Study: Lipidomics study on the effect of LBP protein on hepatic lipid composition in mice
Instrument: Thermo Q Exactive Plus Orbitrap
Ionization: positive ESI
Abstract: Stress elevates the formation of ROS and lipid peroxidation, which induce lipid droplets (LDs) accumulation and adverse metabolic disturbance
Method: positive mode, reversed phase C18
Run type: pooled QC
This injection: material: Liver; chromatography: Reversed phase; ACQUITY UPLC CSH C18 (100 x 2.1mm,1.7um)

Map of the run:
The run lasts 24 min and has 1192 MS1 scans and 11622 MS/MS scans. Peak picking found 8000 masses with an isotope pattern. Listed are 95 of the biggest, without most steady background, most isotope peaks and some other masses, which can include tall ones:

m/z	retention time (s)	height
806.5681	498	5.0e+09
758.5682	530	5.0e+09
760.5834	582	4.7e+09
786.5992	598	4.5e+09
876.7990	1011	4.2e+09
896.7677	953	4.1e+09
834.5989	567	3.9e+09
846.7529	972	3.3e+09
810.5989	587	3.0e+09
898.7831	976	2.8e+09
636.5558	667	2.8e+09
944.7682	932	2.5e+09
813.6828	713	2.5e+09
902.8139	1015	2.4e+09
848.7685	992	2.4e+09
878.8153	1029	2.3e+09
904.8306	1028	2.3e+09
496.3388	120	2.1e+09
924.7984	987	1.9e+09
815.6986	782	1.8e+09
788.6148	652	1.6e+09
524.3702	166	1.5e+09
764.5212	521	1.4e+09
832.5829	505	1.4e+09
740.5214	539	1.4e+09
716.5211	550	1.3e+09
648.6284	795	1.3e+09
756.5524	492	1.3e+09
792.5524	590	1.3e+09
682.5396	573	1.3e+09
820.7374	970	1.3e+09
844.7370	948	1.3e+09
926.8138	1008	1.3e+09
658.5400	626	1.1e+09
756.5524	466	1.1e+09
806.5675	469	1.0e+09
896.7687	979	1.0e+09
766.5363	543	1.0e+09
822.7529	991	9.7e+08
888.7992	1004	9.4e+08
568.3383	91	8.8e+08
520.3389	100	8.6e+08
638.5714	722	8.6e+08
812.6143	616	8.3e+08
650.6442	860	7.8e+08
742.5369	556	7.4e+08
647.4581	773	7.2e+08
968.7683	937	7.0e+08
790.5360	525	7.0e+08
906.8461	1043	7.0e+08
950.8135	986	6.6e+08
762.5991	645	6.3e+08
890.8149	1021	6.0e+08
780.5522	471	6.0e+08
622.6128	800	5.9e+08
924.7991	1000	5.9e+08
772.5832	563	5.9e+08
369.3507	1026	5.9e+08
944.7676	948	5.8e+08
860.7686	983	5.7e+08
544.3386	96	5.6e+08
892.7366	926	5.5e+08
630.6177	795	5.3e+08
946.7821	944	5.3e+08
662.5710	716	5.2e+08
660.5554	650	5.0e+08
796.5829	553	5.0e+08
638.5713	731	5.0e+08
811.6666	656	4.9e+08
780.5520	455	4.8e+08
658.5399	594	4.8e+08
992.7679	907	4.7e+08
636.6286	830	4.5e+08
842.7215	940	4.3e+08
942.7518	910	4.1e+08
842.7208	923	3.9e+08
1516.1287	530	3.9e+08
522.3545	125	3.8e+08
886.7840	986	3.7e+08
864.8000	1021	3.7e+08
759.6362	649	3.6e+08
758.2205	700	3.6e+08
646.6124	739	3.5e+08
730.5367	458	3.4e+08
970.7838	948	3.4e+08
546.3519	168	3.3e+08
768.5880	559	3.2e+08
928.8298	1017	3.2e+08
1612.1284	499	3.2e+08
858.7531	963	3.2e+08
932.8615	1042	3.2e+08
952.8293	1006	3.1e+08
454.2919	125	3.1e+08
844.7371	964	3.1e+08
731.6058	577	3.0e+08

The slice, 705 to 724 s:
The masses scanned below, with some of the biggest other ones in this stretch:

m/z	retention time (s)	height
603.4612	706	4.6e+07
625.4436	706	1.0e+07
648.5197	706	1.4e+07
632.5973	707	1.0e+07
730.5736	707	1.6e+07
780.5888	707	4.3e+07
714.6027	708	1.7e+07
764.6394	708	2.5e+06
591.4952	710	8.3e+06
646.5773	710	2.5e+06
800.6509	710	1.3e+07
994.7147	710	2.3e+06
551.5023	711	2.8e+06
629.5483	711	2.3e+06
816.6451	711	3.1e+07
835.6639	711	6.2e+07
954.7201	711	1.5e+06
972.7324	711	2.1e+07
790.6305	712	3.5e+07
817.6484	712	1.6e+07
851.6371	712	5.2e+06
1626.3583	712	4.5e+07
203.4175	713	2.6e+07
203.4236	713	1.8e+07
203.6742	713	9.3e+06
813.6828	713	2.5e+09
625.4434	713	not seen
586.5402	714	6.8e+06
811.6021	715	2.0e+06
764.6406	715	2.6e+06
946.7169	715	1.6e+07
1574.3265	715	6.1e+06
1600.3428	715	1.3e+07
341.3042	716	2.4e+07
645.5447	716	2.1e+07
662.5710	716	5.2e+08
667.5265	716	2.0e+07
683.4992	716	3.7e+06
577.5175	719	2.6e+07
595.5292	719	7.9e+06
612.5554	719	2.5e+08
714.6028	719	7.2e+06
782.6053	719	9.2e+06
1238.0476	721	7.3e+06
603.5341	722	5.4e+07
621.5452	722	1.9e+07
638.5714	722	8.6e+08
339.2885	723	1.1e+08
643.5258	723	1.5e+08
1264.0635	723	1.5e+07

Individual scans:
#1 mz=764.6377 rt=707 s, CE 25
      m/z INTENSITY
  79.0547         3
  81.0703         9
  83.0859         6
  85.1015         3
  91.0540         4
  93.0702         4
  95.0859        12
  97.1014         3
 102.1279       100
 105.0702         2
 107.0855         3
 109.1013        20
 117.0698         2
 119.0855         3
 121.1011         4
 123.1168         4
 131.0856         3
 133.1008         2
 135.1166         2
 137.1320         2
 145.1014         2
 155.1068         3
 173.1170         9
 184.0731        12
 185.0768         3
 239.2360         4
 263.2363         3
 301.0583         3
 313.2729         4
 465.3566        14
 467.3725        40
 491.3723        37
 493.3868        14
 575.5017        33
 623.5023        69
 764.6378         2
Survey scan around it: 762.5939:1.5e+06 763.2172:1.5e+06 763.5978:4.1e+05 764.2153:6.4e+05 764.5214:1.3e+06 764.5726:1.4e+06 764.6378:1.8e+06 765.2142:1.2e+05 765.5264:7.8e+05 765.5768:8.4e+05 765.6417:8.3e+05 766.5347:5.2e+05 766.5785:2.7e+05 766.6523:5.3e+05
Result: Fragments with one fitting formula: 109.1013 C8H13+, 102.1279 C6H16N+, 95.0859 C7H11+, 83.0859 C6H11+, 81.0703 C6H9+. The spectrum may be mixed.

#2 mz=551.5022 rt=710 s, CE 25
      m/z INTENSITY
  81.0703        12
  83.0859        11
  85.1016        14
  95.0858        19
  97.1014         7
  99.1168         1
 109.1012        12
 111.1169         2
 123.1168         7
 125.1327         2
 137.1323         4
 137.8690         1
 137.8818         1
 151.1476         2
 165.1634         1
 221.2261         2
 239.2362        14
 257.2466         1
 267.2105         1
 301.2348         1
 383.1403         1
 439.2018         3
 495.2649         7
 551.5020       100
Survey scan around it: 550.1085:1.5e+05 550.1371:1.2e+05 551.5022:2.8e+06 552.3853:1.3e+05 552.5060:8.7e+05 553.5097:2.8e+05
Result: The ion is C35H67O4+. Estimated probability 1.00. Class: Glycerolipids.
Fragment ions: 551.5020 precursor | 267.2105 C20H27+ | 221.2261 C16H29+ | 165.1634 C12H21+ | 151.1476 C11H19+ | 137.1323 C10H17+ | 125.1327 C9H17+ | 123.1168 C9H15+ | 111.1169 C8H15+ | 109.1012 C8H13+ | 99.1168 C7H15+ | 97.1014 C7H13+ | 95.0858 C7H11+ | 85.1016 C6H13+ | 83.0859 C6H11+ | 81.0703 C6H9+

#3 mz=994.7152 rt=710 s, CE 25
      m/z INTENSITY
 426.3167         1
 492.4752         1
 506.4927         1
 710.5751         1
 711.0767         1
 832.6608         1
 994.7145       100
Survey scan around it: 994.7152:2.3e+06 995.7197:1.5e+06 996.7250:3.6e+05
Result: A weak lead: Hex2Cer 42:2;O2, C54H101NO13, [M+Na]+. Estimated probability 0.52.
Fragment ions: 994.7145 precursor | 492.4752 C30H63NNaO2+ | 426.3167 C31H40N+

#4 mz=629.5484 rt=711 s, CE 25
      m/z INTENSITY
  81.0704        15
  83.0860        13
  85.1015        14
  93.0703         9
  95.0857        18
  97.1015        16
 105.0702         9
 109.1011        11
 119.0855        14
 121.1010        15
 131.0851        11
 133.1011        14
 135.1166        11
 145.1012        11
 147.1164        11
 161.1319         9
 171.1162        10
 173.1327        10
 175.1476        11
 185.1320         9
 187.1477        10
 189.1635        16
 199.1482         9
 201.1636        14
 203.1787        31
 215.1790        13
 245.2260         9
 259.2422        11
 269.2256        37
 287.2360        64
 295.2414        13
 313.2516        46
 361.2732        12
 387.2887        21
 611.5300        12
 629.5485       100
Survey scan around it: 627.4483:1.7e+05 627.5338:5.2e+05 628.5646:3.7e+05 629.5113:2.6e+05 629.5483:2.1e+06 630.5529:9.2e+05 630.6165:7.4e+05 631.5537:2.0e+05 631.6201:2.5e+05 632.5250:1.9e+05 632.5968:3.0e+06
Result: The ion is C41H73O4+. This scan alone may not settle the call. Estimated probability 0.97.
Fragment ions: 629.5485 precursor | 387.2887 C25H39O3+ | 361.2732 C23H37O3+ | 295.2414 C22H31+ | 259.2422 C19H31+ | 245.2260 C18H29+ | 215.1790 C16H23+ | 201.1636 C15H21+ | 199.1482 C15H19+ | 189.1635 C14H21+ | 187.1477 C14H19+ | 185.1320 C14H17+ | 175.1476 C13H19+ | 173.1327 C13H17+ | 171.1162 C13H15+ | 161.1319 C12H17+ | 147.1164 C11H15+ | 145.1012 C11H13+ | 135.1166 C10H15+ | 133.1011 C10H13+ | 131.0851 C10H11+ | 121.1010 C9H13+ | 119.0855 C9H11+ | 109.1011 C8H13+ | 105.0702 C8H9+ | 97.1015 C7H13+ | 95.0857 C7H11+ | 93.0703 C7H9+ | 85.1015 C6H13+ | 83.0860 C6H11+ | 81.0704 C6H9+

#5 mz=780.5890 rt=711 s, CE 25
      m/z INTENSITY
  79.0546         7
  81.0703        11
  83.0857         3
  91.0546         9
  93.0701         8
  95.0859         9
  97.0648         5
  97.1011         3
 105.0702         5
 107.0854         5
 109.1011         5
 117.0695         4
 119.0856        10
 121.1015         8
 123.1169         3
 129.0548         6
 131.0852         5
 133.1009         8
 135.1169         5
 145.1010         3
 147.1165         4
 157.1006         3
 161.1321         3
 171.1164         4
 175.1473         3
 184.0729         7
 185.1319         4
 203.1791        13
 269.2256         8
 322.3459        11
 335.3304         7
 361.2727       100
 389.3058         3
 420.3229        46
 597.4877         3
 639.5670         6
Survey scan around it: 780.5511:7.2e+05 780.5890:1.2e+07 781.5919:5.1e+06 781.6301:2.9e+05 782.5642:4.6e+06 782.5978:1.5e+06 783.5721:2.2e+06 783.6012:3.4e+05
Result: The ion is C45H83NO7P+.

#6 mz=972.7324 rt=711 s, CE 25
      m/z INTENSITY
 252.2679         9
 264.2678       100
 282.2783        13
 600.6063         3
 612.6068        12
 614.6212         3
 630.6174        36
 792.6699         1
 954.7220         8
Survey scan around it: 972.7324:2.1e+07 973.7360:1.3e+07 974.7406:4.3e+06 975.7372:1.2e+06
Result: Elutes with scan 3, and the two masses fit one molecule, C54H101NO13, as [M+Na]+ there and [M+H]+ here. So this ion is probably C54H102NO13+.

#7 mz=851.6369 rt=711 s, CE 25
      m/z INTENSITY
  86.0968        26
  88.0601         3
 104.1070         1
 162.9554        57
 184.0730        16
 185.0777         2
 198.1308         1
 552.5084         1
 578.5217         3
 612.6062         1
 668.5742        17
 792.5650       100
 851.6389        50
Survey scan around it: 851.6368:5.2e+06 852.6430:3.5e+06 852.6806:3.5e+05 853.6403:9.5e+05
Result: Probably SM 42:2;O2, C47H93N2O6P, as [M+K]+. Another ion of the same compound would help confirm this. Estimated probability 0.84.
Fragment ions: 851.6389 precursor | 792.5650 C44H84KNO6P+ loss of C3H9N | 162.9554 C2H5KO4P+ | 86.0968 C5H12N+

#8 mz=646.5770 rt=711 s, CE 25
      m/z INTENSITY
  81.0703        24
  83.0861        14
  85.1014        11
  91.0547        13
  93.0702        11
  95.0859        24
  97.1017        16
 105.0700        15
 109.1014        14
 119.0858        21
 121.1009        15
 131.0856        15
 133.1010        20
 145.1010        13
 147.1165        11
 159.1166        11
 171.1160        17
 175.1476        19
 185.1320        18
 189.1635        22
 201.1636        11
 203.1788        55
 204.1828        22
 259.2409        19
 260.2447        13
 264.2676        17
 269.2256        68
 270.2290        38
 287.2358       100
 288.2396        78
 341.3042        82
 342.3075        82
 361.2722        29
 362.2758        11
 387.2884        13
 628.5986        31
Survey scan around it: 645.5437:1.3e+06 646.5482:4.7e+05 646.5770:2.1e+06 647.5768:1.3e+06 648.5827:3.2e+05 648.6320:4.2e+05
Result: Best ion formula, uncertain: C41H76NO4+.

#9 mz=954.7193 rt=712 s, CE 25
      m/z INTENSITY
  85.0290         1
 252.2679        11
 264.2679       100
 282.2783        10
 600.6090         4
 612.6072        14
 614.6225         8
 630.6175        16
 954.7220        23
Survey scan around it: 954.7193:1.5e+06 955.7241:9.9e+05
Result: A weak lead: Hex2Cer 42:2;O2, C54H101NO13, [M+H-H2O]+. Estimated probability 0.60.
Fragment ions: 954.7220 precursor | 630.6175 C42H80NO2+ | 614.6225 C42H80NO+ | 612.6072 C42H78NO+ | 264.2679 C18H34N+ | 252.2679 C17H34N+

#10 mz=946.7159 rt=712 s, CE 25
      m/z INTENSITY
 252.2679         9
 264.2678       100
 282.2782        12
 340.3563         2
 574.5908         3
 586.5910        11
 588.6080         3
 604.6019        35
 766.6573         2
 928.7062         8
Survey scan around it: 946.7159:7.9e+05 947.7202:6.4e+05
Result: The ion is C52H100NO13+.

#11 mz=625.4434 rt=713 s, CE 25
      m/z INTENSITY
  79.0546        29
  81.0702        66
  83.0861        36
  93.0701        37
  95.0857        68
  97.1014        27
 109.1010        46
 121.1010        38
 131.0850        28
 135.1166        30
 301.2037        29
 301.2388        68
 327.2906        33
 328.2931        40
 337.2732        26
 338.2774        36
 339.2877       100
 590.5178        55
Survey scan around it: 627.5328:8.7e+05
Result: Tentatively 1-O,4-O-didecyl 2-O-octyl benzene-1,2,4-tricarboxylate, CCCCCCCCCCOC(=O)c1ccc(C(=O)OCCCCCCCCCC)c(C(=O)OCCCCCCCC)c1 or a related isomer (C37H62O6, [M+Na]+). Another ion of the same compound would help confirm this. Estimated probability 0.52.
Fragment ions: 339.2877 C19H40NaO3+ | 327.2906 C20H39O3+ | 301.2388 C17H33O4+ | 135.1166 C10H15+ | 131.0850 C10H11+ | 121.1010 C9H13+ | 109.1010 C8H13+ | 97.1014 C7H13+ | 95.0857 C7H11+ | 93.0701 C7H9+ | 83.0861 C6H11+ | 81.0702 C6H9+ | 79.0546 C6H7+

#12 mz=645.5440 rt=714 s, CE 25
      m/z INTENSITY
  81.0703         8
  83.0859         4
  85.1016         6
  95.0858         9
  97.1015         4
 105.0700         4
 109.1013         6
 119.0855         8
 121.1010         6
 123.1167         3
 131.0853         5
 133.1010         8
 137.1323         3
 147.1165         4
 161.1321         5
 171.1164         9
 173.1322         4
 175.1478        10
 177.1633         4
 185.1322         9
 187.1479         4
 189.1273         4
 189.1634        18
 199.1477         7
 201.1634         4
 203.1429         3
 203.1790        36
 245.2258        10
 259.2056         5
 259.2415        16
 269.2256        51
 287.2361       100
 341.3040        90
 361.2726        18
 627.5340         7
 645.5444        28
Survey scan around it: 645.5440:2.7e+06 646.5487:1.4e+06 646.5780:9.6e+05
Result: The ion is C41H73O5+.

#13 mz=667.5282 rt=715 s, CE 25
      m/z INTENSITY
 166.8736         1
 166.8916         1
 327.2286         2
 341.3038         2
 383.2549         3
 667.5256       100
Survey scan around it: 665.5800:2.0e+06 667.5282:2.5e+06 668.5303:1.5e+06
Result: Comes out with scan 12, and the two masses fit one molecule, C41H72O5, as [M+H]+ there and [M+Na]+ here. So this ion is probably C41H72NaO5+.
Fragment ions: 667.5256 precursor | 383.2549 C23H36NaO3+ | 327.2286 C20H32NaO2+

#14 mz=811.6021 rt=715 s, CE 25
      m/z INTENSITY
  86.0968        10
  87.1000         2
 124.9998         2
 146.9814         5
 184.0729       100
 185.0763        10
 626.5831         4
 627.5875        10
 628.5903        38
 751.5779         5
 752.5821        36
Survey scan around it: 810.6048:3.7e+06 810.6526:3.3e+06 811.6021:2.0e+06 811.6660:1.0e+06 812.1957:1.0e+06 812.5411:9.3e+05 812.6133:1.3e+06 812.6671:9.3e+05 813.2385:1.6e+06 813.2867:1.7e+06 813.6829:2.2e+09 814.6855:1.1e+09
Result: [M+H]+ of PC 38:4, C46H84NO8P. What was isolated is the M+1 isotope of that ion. Estimated probability 0.91.

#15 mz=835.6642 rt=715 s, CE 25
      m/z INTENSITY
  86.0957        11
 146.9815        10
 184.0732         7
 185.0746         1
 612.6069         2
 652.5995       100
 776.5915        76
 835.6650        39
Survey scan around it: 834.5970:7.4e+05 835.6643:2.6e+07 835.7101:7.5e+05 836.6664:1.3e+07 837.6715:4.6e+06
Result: Appears at about the same time as scan 7, and together they fit one molecule, C47H93N2O6P, as [M+K]+ there and [M+Na]+ here. [M+Na]+ of SM 42:2;O2, C47H93N2O6P. Estimated probability 0.96.
Fragment ions: 835.6650 precursor | 776.5915 C44H84NNaO6P+ loss of C3H9N | 652.5995 C42H79NNaO2+ | 146.9815 C2H5NaO4P+ | 86.0957 C5H12N+

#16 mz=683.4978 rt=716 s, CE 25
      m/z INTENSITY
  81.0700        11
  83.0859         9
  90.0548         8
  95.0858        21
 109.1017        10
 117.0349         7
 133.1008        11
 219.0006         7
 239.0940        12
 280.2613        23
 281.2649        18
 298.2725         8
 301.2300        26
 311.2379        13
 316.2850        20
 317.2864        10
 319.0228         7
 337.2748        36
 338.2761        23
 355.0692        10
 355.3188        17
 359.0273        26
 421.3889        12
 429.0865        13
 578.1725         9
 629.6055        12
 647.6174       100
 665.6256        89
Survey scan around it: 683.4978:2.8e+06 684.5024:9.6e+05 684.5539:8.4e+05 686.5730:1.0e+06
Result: Elutes with scan 12, and together they fit one molecule, C41H72O5, as [M+H]+ there and [M+K]+ here. The ion is then C41H72KO5+.

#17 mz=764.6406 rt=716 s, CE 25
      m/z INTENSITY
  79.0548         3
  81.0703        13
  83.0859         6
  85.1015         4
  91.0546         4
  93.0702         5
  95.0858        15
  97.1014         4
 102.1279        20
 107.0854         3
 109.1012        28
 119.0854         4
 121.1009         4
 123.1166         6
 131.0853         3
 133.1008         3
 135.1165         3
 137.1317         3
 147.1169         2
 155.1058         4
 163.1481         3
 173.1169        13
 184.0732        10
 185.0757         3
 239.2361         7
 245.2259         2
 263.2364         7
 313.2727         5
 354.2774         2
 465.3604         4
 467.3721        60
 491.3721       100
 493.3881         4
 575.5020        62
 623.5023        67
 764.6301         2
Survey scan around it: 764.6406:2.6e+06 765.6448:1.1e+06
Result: Fragments with one fitting formula: 123.1166 C9H15+, 109.1012 C8H13+, 102.1279 C6H16N+, 95.0858 C7H11+, 83.0859 C6H11+, 81.0703 C6H9+.

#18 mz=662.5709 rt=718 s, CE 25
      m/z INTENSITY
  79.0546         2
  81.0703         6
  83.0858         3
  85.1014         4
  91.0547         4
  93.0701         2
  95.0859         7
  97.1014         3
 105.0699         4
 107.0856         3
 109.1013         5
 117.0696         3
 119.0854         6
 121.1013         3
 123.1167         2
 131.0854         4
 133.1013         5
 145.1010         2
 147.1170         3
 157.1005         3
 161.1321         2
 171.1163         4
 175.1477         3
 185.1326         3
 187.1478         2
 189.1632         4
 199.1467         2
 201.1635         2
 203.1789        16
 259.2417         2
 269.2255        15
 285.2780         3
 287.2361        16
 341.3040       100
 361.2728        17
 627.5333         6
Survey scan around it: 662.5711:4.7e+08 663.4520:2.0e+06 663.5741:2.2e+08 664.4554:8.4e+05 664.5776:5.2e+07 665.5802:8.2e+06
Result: Elutes with scan 12, and together they fit one molecule, C41H72O5, as [M+H]+ there and [M+NH4]+ here. Level 3: DG 18:0_20:4 | C41H72O5 | [M+NH4]+. Double-bond positions are not determined.
Fragment ions: 627.5333 C41H71O4+ loss of H2O + NH3 | 361.2728 C23H37O3+ | 203.1789 C15H23+ | 189.1632 C14H21+ | 171.1163 C13H15+ | 133.1013 C10H13+ | 119.0854 C9H11+ | 109.1013 C8H13+ | 105.0699 C8H9+ | 95.0859 C7H11+ | 81.0703 C6H9+

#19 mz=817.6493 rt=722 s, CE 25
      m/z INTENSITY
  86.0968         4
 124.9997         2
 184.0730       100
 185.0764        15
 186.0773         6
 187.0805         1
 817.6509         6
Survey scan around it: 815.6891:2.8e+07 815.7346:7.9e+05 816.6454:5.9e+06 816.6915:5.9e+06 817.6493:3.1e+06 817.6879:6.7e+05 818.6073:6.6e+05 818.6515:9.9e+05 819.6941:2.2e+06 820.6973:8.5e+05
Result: [M+H]+ of PC 38:1, C46H90NO8P. What was isolated is the M+1 isotope of that ion. Estimated probability 0.93.

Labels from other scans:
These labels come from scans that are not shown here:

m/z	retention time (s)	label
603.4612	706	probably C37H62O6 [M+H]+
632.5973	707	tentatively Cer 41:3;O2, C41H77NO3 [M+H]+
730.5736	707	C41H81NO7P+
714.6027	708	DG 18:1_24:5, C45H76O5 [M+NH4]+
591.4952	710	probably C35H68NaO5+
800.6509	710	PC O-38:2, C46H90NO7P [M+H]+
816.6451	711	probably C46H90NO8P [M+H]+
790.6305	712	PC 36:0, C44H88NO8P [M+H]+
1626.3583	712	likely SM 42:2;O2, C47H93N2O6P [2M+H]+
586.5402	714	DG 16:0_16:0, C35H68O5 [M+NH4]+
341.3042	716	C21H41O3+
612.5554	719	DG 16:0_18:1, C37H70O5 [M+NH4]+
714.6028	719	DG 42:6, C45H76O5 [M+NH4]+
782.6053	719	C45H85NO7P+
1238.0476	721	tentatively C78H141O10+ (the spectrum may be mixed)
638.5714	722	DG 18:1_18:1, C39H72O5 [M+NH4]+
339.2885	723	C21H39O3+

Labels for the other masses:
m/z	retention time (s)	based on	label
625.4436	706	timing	probably [M+Na]+ of the molecule that gives 603.4612 (C37H62O6)
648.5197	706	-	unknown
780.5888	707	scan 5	probably C45H83NO7P+
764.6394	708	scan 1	unknown
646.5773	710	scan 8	tentatively C41H76NO4+
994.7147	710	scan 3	tentatively Hex2Cer 42:2;O2, C54H101NO13 [M+Na]+
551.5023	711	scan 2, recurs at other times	C35H67O4+ (perhaps background, or a peak's tail)
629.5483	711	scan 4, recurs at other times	probably C41H73O4+ (perhaps background, or a peak's tail)
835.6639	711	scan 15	SM 42:2;O2, C47H93N2O6P [M+Na]+
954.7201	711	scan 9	tentatively Hex2Cer 42:2;O2, C54H101NO13 [M+H-H2O]+
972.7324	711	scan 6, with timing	probably [M+H]+ of the molecule that gives 994.7147 (tentatively Hex2Cer 42:2;O2)
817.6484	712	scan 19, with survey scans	probably an isotope peak of 816.6451
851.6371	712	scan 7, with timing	probably [M+K]+ of the molecule that gives 835.6639 (SM 42:2;O2)
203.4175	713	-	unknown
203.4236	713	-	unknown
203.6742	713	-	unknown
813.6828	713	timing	probably [M+H]+ of the molecule that gives 1626.3583 (likely SM 42:2;O2)
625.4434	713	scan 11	tentatively 1-O,4-O-didecyl 2-O-octyl benzene-1,2,4-tricarboxylate or an isomer, C37H62O6 [M+Na]+ (not in the survey scan, so doubtful)
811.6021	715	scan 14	perhaps an isotope peak of C46H85NO8P+
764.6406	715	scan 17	unknown
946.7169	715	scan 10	probably C52H100NO13+
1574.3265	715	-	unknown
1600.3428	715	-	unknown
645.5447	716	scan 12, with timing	probably [M+H]+ of the molecule that gives 662.5710 (DG 18:0_20:4)
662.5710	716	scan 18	DG 18:0_20:4, C41H72O5 [M+NH4]+
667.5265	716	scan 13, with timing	probably [M+Na]+ of the molecule that gives 662.5710 (DG 18:0_20:4)
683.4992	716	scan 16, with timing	probably [M+K]+ of the molecule that gives 662.5710 (DG 18:0_20:4)
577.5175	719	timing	probably [M+H-H2O]+ of the molecule that gives 612.5554 (DG 16:0_18:1)
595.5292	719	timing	probably [M+H]+ of the molecule that gives 612.5554 (DG 16:0_18:1)
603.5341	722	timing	probably [M+H-H2O]+ of the molecule that gives 638.5714 (DG 18:1_18:1)
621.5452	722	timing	probably [M+H]+ of the molecule that gives 638.5714 (DG 18:1_18:1)
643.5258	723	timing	probably [M+Na]+ of the molecule that gives 638.5714 (DG 18:1_18:1)
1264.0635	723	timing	probably [2M+Na]+ of the molecule that gives 638.5714 (DG 18:1_18:1)

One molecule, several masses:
- At 706 s, 2 masses probably come from one molecule, C37H62O6: 603.4612 [M+H]+ and 625.4436 [M+Na]+.
- At 710 s, 2 masses probably come from one molecule, tentatively Hex2Cer 42:2;O2 (C54H101NO13): 994.7147 [M+Na]+ and 972.7324 [M+H]+.
- At 711 s, 2 masses probably come from one molecule, SM 42:2;O2 (C47H93N2O6P): 835.6639 [M+Na]+ and 851.6371 [M+K]+.
- At 712 s, 2 masses probably come from one molecule, likely SM 42:2;O2 (C47H93N2O6P): 1626.3583 [2M+H]+ and 813.6828 [M+H]+.
- At 716 s, 4 masses probably come from one molecule, DG 18:0_20:4 (C41H72O5): 662.5710 [M+NH4]+, 645.5447 [M+H]+, 667.5265 [M+Na]+ and 683.4992 [M+K]+.
- At 719 s, 3 masses probably come from one molecule, DG 16:0_18:1 (C37H70O5): 612.5554 [M+NH4]+, 595.5292 [M+H]+ and 577.5175 [M+H-H2O]+.
- At 722 s, 5 masses probably come from one molecule, DG 18:1_18:1 (C39H72O5): 638.5714 [M+NH4]+, 621.5452 [M+H]+, 643.5258 [M+Na]+, 603.5341 [M+H-H2O]+ and 1264.0635 [2M+Na]+.